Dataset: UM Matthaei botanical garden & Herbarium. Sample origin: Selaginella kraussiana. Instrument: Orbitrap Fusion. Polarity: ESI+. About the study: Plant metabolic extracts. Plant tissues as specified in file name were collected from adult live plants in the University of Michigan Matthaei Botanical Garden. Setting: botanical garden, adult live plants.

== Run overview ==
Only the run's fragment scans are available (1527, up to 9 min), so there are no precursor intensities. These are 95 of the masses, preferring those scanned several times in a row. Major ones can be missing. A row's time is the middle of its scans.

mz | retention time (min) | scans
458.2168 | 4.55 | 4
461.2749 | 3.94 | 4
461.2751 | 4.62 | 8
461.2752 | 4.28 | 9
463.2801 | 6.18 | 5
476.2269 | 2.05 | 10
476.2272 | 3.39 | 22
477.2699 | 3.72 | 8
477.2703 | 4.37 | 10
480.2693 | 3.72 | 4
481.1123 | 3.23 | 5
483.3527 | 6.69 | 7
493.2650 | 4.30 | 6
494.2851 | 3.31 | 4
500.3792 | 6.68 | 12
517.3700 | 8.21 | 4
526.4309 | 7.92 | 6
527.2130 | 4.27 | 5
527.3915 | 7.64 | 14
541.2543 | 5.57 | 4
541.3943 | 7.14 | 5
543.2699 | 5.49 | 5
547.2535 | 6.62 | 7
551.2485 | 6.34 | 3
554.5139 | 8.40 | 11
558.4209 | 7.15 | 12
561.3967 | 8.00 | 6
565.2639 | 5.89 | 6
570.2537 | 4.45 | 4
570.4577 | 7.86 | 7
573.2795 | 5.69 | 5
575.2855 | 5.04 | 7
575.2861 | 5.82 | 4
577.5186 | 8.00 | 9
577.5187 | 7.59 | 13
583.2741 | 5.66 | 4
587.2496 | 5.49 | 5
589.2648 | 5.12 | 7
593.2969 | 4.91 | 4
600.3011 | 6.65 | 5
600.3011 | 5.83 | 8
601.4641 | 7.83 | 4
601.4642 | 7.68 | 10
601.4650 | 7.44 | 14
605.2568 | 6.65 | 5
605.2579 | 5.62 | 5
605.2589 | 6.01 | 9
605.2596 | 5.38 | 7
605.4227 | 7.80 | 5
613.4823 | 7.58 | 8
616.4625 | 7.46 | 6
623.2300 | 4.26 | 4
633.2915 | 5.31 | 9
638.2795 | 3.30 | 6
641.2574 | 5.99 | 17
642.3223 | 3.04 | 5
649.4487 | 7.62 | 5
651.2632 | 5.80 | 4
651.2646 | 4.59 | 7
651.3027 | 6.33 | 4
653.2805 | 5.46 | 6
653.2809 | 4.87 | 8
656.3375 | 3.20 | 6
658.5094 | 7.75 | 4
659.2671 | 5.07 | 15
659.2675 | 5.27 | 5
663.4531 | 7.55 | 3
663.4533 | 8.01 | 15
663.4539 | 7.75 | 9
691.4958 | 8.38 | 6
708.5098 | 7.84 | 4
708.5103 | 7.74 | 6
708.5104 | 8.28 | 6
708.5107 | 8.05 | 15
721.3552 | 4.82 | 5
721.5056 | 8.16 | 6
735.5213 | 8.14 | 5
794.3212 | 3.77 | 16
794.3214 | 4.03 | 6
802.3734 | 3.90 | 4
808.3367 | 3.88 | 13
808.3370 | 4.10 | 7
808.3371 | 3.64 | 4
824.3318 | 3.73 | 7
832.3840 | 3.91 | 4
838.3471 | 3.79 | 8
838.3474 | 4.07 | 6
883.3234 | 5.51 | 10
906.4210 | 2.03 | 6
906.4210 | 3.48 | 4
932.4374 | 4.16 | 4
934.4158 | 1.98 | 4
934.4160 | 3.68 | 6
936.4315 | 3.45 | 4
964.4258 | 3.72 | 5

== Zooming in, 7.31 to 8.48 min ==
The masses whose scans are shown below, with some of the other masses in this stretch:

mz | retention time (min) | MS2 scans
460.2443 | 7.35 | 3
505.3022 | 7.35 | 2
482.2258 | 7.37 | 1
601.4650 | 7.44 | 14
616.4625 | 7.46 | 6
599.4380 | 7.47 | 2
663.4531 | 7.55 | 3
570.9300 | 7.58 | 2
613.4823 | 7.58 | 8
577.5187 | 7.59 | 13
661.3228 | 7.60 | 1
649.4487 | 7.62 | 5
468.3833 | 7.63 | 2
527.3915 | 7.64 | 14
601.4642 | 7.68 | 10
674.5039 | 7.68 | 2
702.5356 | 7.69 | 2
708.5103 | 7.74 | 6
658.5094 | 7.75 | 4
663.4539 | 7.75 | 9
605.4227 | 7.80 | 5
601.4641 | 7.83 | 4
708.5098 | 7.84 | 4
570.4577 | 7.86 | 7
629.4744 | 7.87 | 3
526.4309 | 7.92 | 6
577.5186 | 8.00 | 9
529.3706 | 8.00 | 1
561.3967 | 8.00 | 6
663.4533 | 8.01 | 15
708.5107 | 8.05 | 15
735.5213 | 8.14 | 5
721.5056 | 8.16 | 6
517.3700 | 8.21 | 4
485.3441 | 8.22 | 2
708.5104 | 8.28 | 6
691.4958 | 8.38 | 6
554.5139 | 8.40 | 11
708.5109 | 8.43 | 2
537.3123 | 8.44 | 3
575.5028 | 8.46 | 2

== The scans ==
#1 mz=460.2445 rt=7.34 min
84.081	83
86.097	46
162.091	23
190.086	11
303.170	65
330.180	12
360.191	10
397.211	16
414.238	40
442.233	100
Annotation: Likely formula C24H33N3O6 ([M+H]+, ion C24H34N3O6+).
Peak assignments:
- m/z 442.233 C24H32N3O5+ (H2O lost)
- m/z 414.238 C23H32N3O4+ (CH2O2 lost)
- m/z 397.211 C23H29N2O4+ (CH5NO2 lost)
- m/z 360.191 C19H26N3O4+
- m/z 330.180 C18H24N3O3+
- m/z 303.170 C17H23N2O3+
- m/z 190.086 C11H12NO2+
- m/z 162.091 C10H12NO+
- m/z 86.097 C5H12N+
- m/z 84.081 C5H10N+

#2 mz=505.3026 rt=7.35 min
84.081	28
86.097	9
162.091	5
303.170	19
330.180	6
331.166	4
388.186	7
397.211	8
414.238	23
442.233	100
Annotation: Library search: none. Formula candidates: C26H41N4O6+ 0.10. Precursor loses C3H9NO2 to 414.238. Fragments with one fitting formula: 86.097 C5H12N+, 84.081 C5H10N+.

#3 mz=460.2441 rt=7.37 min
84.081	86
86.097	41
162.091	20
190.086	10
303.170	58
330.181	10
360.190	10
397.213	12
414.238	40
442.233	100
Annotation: Likely formula C24H33N3O6 ([M+H]+, ion C24H34N3O6+).
Peak assignments:
- m/z 442.233 C24H32N3O5+ (H2O lost)
- m/z 414.238 C23H32N3O4+ (CH2O2 lost)
- m/z 397.213 C23H29N2O4+ (CH5NO2 lost)
- m/z 330.181 C18H24N3O3+
- m/z 303.170 C17H23N2O3+
- m/z 190.086 C11H12NO2+
- m/z 162.091 C10H12NO+
- m/z 86.097 C5H12N+
- m/z 84.081 C5H10N+

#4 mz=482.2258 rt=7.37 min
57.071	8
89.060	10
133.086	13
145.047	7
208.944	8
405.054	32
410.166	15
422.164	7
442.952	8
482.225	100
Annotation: Appears at about the same time as scan 1, and the two masses fit one molecule, C24H33N3O6, as [M+H]+ there and [M+Na]+ here. So this ion is probably C24H33N3NaO6+.

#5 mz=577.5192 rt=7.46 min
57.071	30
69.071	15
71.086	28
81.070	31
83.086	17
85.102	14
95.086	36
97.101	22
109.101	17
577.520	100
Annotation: Composition C37H69O4+; not identified further. Likely class: Glycerolipids.
Peak assignments:
- m/z 577.520 C37H69O4+ (precursor)
- m/z 109.101 C8H13+
- m/z 97.101 C7H13+
- m/z 95.086 C7H11+
- m/z 85.102 C6H13+
- m/z 83.086 C6H11+
- m/z 81.070 C6H9+
- m/z 71.086 C5H11+
- m/z 69.071 C5H9+
- m/z 57.071 C4H9+

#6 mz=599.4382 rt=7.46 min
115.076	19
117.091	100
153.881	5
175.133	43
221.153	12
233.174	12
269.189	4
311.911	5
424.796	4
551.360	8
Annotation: PPG (10), CC(O)COC(C)COC(C)COC(C)COC(C)COC(C)COC(C)COC(C)COC(C)COC(C)CO or a close isomer (C30H62O11, [M+H]+). Likely class: Organooxygen compounds.
Candidates for C30H62O11 [M+H]+, with the chance of each:
- PPG (10), CC(O)COC(C)COC(C)COC(C)COC(C)COC(C)COC(C)COC(C)COC(C)COC(C)CO 0.49
- CC(O)COC(C)COC(C)COC(C)COC(C)COCC(C)OCC(C)OCC(C)OCC(C)OCC(C)O 0.09
- other 0.42
Peak assignments:
- m/z 269.189 C19H25O+
- m/z 233.174 C12H25O4+
- m/z 221.153 C14H21O2+
- m/z 175.133 C9H19O3+
- m/z 117.091 C6H13O2+
- m/z 115.076 C6H11O2+

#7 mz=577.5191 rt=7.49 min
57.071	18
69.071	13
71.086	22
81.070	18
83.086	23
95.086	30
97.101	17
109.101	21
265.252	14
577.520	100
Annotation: Composition C37H69O4+; not identified further. Likely class: Glycerolipids.
Peak assignments:
- m/z 577.520 C37H69O4+ (precursor)
- m/z 265.252 C18H33O+
- m/z 109.101 C8H13+
- m/z 97.101 C7H13+
- m/z 95.086 C7H11+
- m/z 83.086 C6H11+
- m/z 81.070 C6H9+
- m/z 71.086 C5H11+
- m/z 69.071 C5H9+
- m/z 57.071 C4H9+

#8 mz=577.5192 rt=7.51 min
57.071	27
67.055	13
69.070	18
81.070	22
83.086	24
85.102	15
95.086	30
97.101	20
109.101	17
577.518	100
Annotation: Best ion formula, uncertain: C37H69O4+.
Peak assignments:
- m/z 577.518 C37H69O4+ (precursor)
- m/z 109.101 C8H13+
- m/z 97.101 C7H13+
- m/z 95.086 C7H11+
- m/z 85.102 C6H13+
- m/z 83.086 C6H11+
- m/z 81.070 C6H9+
- m/z 69.070 C5H9+
- m/z 67.055 C5H7+
- m/z 57.071 C4H9+

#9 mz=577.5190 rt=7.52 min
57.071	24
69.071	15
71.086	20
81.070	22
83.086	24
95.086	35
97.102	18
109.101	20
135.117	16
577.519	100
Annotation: Best ion formula, uncertain: C37H69O4+.
Peak assignments:
- m/z 577.519 C37H69O4+ (precursor)
- m/z 135.117 C10H15+
- m/z 109.101 C8H13+
- m/z 97.102 C7H13+
- m/z 95.086 C7H11+
- m/z 83.086 C6H11+
- m/z 81.070 C6H9+
- m/z 71.086 C5H11+
- m/z 69.071 C5H9+
- m/z 57.071 C4H9+

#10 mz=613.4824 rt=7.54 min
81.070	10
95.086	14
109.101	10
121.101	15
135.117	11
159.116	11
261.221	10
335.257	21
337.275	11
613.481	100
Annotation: Likely formula C39H64O5 ([M+H]+, ion C39H65O5+). Likely class: Glycerolipids.
Peak assignments:
- m/z 613.481 C39H65O5+ (precursor)
- m/z 337.275 C21H37O3+
- m/z 335.257 C21H35O3+
- m/z 261.221 C18H29O+
- m/z 159.116 C12H15+
- m/z 135.117 C10H15+
- m/z 121.101 C9H13+
- m/z 109.101 C8H13+
- m/z 95.086 C7H11+
- m/z 81.070 C6H9+

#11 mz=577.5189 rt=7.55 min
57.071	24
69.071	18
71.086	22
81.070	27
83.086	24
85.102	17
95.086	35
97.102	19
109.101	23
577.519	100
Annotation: Best ion formula, uncertain: C37H69O4+.
Peak assignments:
- m/z 577.519 C37H69O4+ (precursor)
- m/z 109.101 C8H13+
- m/z 97.102 C7H13+
- m/z 95.086 C7H11+
- m/z 85.102 C6H13+
- m/z 83.086 C6H11+
- m/z 81.070 C6H9+
- m/z 71.086 C5H11+
- m/z 69.071 C5H9+
- m/z 57.071 C4H9+

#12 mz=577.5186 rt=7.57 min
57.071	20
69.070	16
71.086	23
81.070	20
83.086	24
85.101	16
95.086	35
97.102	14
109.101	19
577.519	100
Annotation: Best ion formula, uncertain: C37H69O4+.
Peak assignments:
- m/z 577.519 C37H69O4+ (precursor)
- m/z 109.101 C8H13+
- m/z 97.102 C7H13+
- m/z 95.086 C7H11+
- m/z 85.101 C6H13+
- m/z 83.086 C6H11+
- m/z 81.070 C6H9+
- m/z 71.086 C5H11+
- m/z 69.070 C5H9+
- m/z 57.071 C4H9+

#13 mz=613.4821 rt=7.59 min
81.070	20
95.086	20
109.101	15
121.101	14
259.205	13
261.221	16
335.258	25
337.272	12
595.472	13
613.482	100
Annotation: Likely formula C39H64O5 ([M+H]+, ion C39H65O5+). Likely class: Glycerolipids.
Peak assignments:
- m/z 613.482 C39H65O5+ (precursor)
- m/z 595.472 C39H63O4+ (H2O lost)
- m/z 335.258 C21H35O3+
- m/z 261.221 C18H29O+
- m/z 259.205 C18H27O+
- m/z 121.101 C9H13+
- m/z 109.101 C8H13+
- m/z 95.086 C7H11+
- m/z 81.070 C6H9+

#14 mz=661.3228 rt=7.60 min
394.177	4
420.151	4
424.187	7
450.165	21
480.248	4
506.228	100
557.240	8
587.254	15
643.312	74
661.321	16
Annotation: Likely formula C36H44N4O8 ([M+H]+, ion C36H45N4O8+). Likely class: Tetrapyrroles and derivatives.
Candidates for C36H44N4O8 [M+H]+, with the chance of each:
- coproporphyrinogen III, Cc1c2[nH]c(c1CCC(=O)O)Cc1[nH]c(c(CCC(=O)O)c1C)Cc1[nH]c(c(CCC(=O)O)c1C)Cc1[nH]c(c(C)c1CCC(=O)O)C2 0.38
- Coproporphyrinogen I, Cc1c2[nH]c(c1CCC(=O)O)Cc1[nH]c(c(CCC(=O)O)c1C)Cc1[nH]c(c(CCC(=O)O)c1C)Cc1[nH]c(c(CCC(=O)O)c1C)C2 0.15
- Cc1c2[nH]c(c1CCC(=O)O)Cc1[nH]c(c(CCC(=O)O)c1C)Cc1[nH]c(c(C)c1CCC(=O)O)Cc1[nH]c(c(C)c1CCC(=O)O)C2 0.04
- Cc1c2[nH]c(c1CCC(=O)O)Cc1[nH]c(c(C)c1CCC(=O)O)Cc1[nH]c(c(CCC(=O)O)c1C)Cc1[nH]c(c(C)c1CCC(=O)O)C2 0.04
- other 0.39
Peak assignments:
- m/z 661.321 C36H45N4O8+ (precursor)
- m/z 643.312 C36H43N4O7+ (H2O lost)
- m/z 587.254 C32H35N4O7+ (C4H10O lost)
- m/z 557.240 C31H33N4O6+
- m/z 506.228 C28H32N3O6+
- m/z 480.248 C27H34N3O5+
- m/z 450.165 C24H24N3O6+
- m/z 424.187 C23H26N3O5+
- m/z 394.177 C22H24N3O4+

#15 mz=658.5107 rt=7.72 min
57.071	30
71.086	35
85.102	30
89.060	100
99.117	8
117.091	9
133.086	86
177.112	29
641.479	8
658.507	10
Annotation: Tentatively C13-Alcohol-10-ethoxylate, CCCCCCCCCCCCCOCCOCCOCCOCCOCCOCCOCCOCCOCCOCCO or a related isomer (C33H68O11, [M+NH4]+). Likely class: Organooxygen compounds.
Candidates for C33H68O11 [M+NH4]+, with the chance of each:
- C13-Alcohol-10-ethoxylate, CCCCCCCCCCCCCOCCOCCOCCOCCOCCOCCOCCOCCOCCOCCO 0.38
- CC(C)CCCCCCCCCCOCCOCCOCCOCCOCCOCCOCCOCCOCCOCCO 0.04
- other 0.58
Peak assignments:
- m/z 658.507 C33H72NO11+ (precursor)
- m/z 177.112 C8H17O4+
- m/z 133.086 C6H13O3+
- m/z 117.091 C6H13O2+
- m/z 99.117 C7H15+
- m/z 89.060 C4H9O2+
- m/z 85.102 C6H13+
- m/z 71.086 C5H11+
- m/z 57.071 C4H9+

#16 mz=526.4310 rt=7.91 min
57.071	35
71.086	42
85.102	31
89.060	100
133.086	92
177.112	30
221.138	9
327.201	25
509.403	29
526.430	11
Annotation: Tentatively CCCCCCCCCCCCCOCCOCCOCCOCCOCCOCCOCCO or a related isomer (C27H56O8, [M+NH4]+). Likely class: Organooxygen compounds.
Peak assignments:
- m/z 526.430 C27H60NO8+ (precursor)
- m/z 509.403 C27H57O8+ (NH3 lost)
- m/z 327.201 C14H31O8+
- m/z 85.102 C6H13+
- m/z 71.086 C5H11+
- m/z 57.071 C4H9+

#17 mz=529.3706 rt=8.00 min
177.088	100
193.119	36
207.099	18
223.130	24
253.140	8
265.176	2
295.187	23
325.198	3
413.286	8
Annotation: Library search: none. Formula candidates: C27H54NaO8+ 0.27.

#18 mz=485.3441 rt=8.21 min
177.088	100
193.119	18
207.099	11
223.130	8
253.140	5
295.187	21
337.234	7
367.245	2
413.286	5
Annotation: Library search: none. Formula candidates: C25H50NaO7+ 0.27.

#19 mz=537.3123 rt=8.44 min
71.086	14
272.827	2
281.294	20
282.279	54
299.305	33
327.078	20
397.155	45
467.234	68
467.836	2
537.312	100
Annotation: Best ion formula, uncertain: C33H46O4P+.
Candidates for C33H45O4P [M+H]+, with the chance of each:
- tris[4-(2-methylbutan-2-yl)phenyl] phosphate, CCC(C)(C)c1ccc(OP(=O)(Oc2ccc(C(C)(C)CC)cc2)Oc2ccc(C(C)(C)CC)cc2)cc1 0.33
- other 0.67
Peak assignments:
- m/z 537.312 C33H46O4P+ (precursor)
- m/z 467.234 C28H36O4P+ (C5H10 lost)
- m/z 397.155 C23H26O4P+
- m/z 327.078 C18H16O4P+
- m/z 71.086 C5H11+

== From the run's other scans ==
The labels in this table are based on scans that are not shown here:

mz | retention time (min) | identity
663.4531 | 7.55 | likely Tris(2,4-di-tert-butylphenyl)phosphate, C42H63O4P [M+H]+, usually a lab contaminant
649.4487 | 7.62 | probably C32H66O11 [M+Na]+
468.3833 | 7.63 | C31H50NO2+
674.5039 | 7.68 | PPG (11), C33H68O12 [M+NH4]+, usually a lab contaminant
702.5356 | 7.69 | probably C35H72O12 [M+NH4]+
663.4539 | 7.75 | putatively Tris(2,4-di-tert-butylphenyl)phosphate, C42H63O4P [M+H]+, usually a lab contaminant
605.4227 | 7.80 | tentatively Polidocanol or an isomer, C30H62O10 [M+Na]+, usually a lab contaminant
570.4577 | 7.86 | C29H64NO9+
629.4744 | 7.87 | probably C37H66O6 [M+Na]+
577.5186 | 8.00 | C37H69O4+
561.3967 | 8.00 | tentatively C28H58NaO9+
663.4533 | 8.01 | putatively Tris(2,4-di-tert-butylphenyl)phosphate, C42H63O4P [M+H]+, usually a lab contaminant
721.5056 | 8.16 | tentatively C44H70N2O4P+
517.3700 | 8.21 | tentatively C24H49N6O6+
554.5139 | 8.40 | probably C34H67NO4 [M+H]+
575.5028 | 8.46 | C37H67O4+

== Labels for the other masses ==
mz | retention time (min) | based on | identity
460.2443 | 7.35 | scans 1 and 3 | probably C24H33N3O6 [M+H]+
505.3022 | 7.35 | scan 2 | unknown
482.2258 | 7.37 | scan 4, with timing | probably [M+Na]+ of the molecule that gives 460.2443 (C24H33N3O6)
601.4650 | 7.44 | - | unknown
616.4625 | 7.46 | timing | probably [M+NH4]+ of the molecule that gives 599.4380 (PPG (10) or an isomer), usually a lab contaminant
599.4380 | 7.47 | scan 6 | PPG (10) or an isomer, C30H62O11 [M+H]+, usually a lab contaminant
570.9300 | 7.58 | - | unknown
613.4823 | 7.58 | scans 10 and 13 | probably C39H64O5 [M+H]+
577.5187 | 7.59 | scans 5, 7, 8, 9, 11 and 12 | C37H69O4+
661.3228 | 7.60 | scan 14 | probably C36H44N4O8 [M+H]+
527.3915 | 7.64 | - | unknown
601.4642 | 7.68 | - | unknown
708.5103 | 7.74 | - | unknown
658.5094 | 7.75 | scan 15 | tentatively C13-Alcohol-10-ethoxylate or an isomer, C33H68O11 [M+NH4]+, usually a lab contaminant
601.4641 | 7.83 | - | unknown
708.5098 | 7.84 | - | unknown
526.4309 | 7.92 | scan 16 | tentatively CCCCCCCCCCCCCOCCOCCOCCOCCOCCOCCOCCO or an isomer, C27H56O8 [M+NH4]+, usually a lab contaminant
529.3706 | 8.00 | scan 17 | unknown
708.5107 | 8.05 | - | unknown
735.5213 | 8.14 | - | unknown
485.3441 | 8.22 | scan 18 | unknown
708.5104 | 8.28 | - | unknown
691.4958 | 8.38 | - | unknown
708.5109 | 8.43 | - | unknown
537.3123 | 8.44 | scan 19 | tentatively C33H46O4P+

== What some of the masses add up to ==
- At 7.35 min, 2 masses probably come from one molecule, C24H33N3O6: 460.2443 [M+H]+ and 482.2258 [M+Na]+.
- At 7.47 min, 2 masses probably come from one molecule, PPG (10) or an isomer (C30H62O11), usually a lab contaminant: 599.4380 [M+H]+ and 616.4625 [M+NH4]+.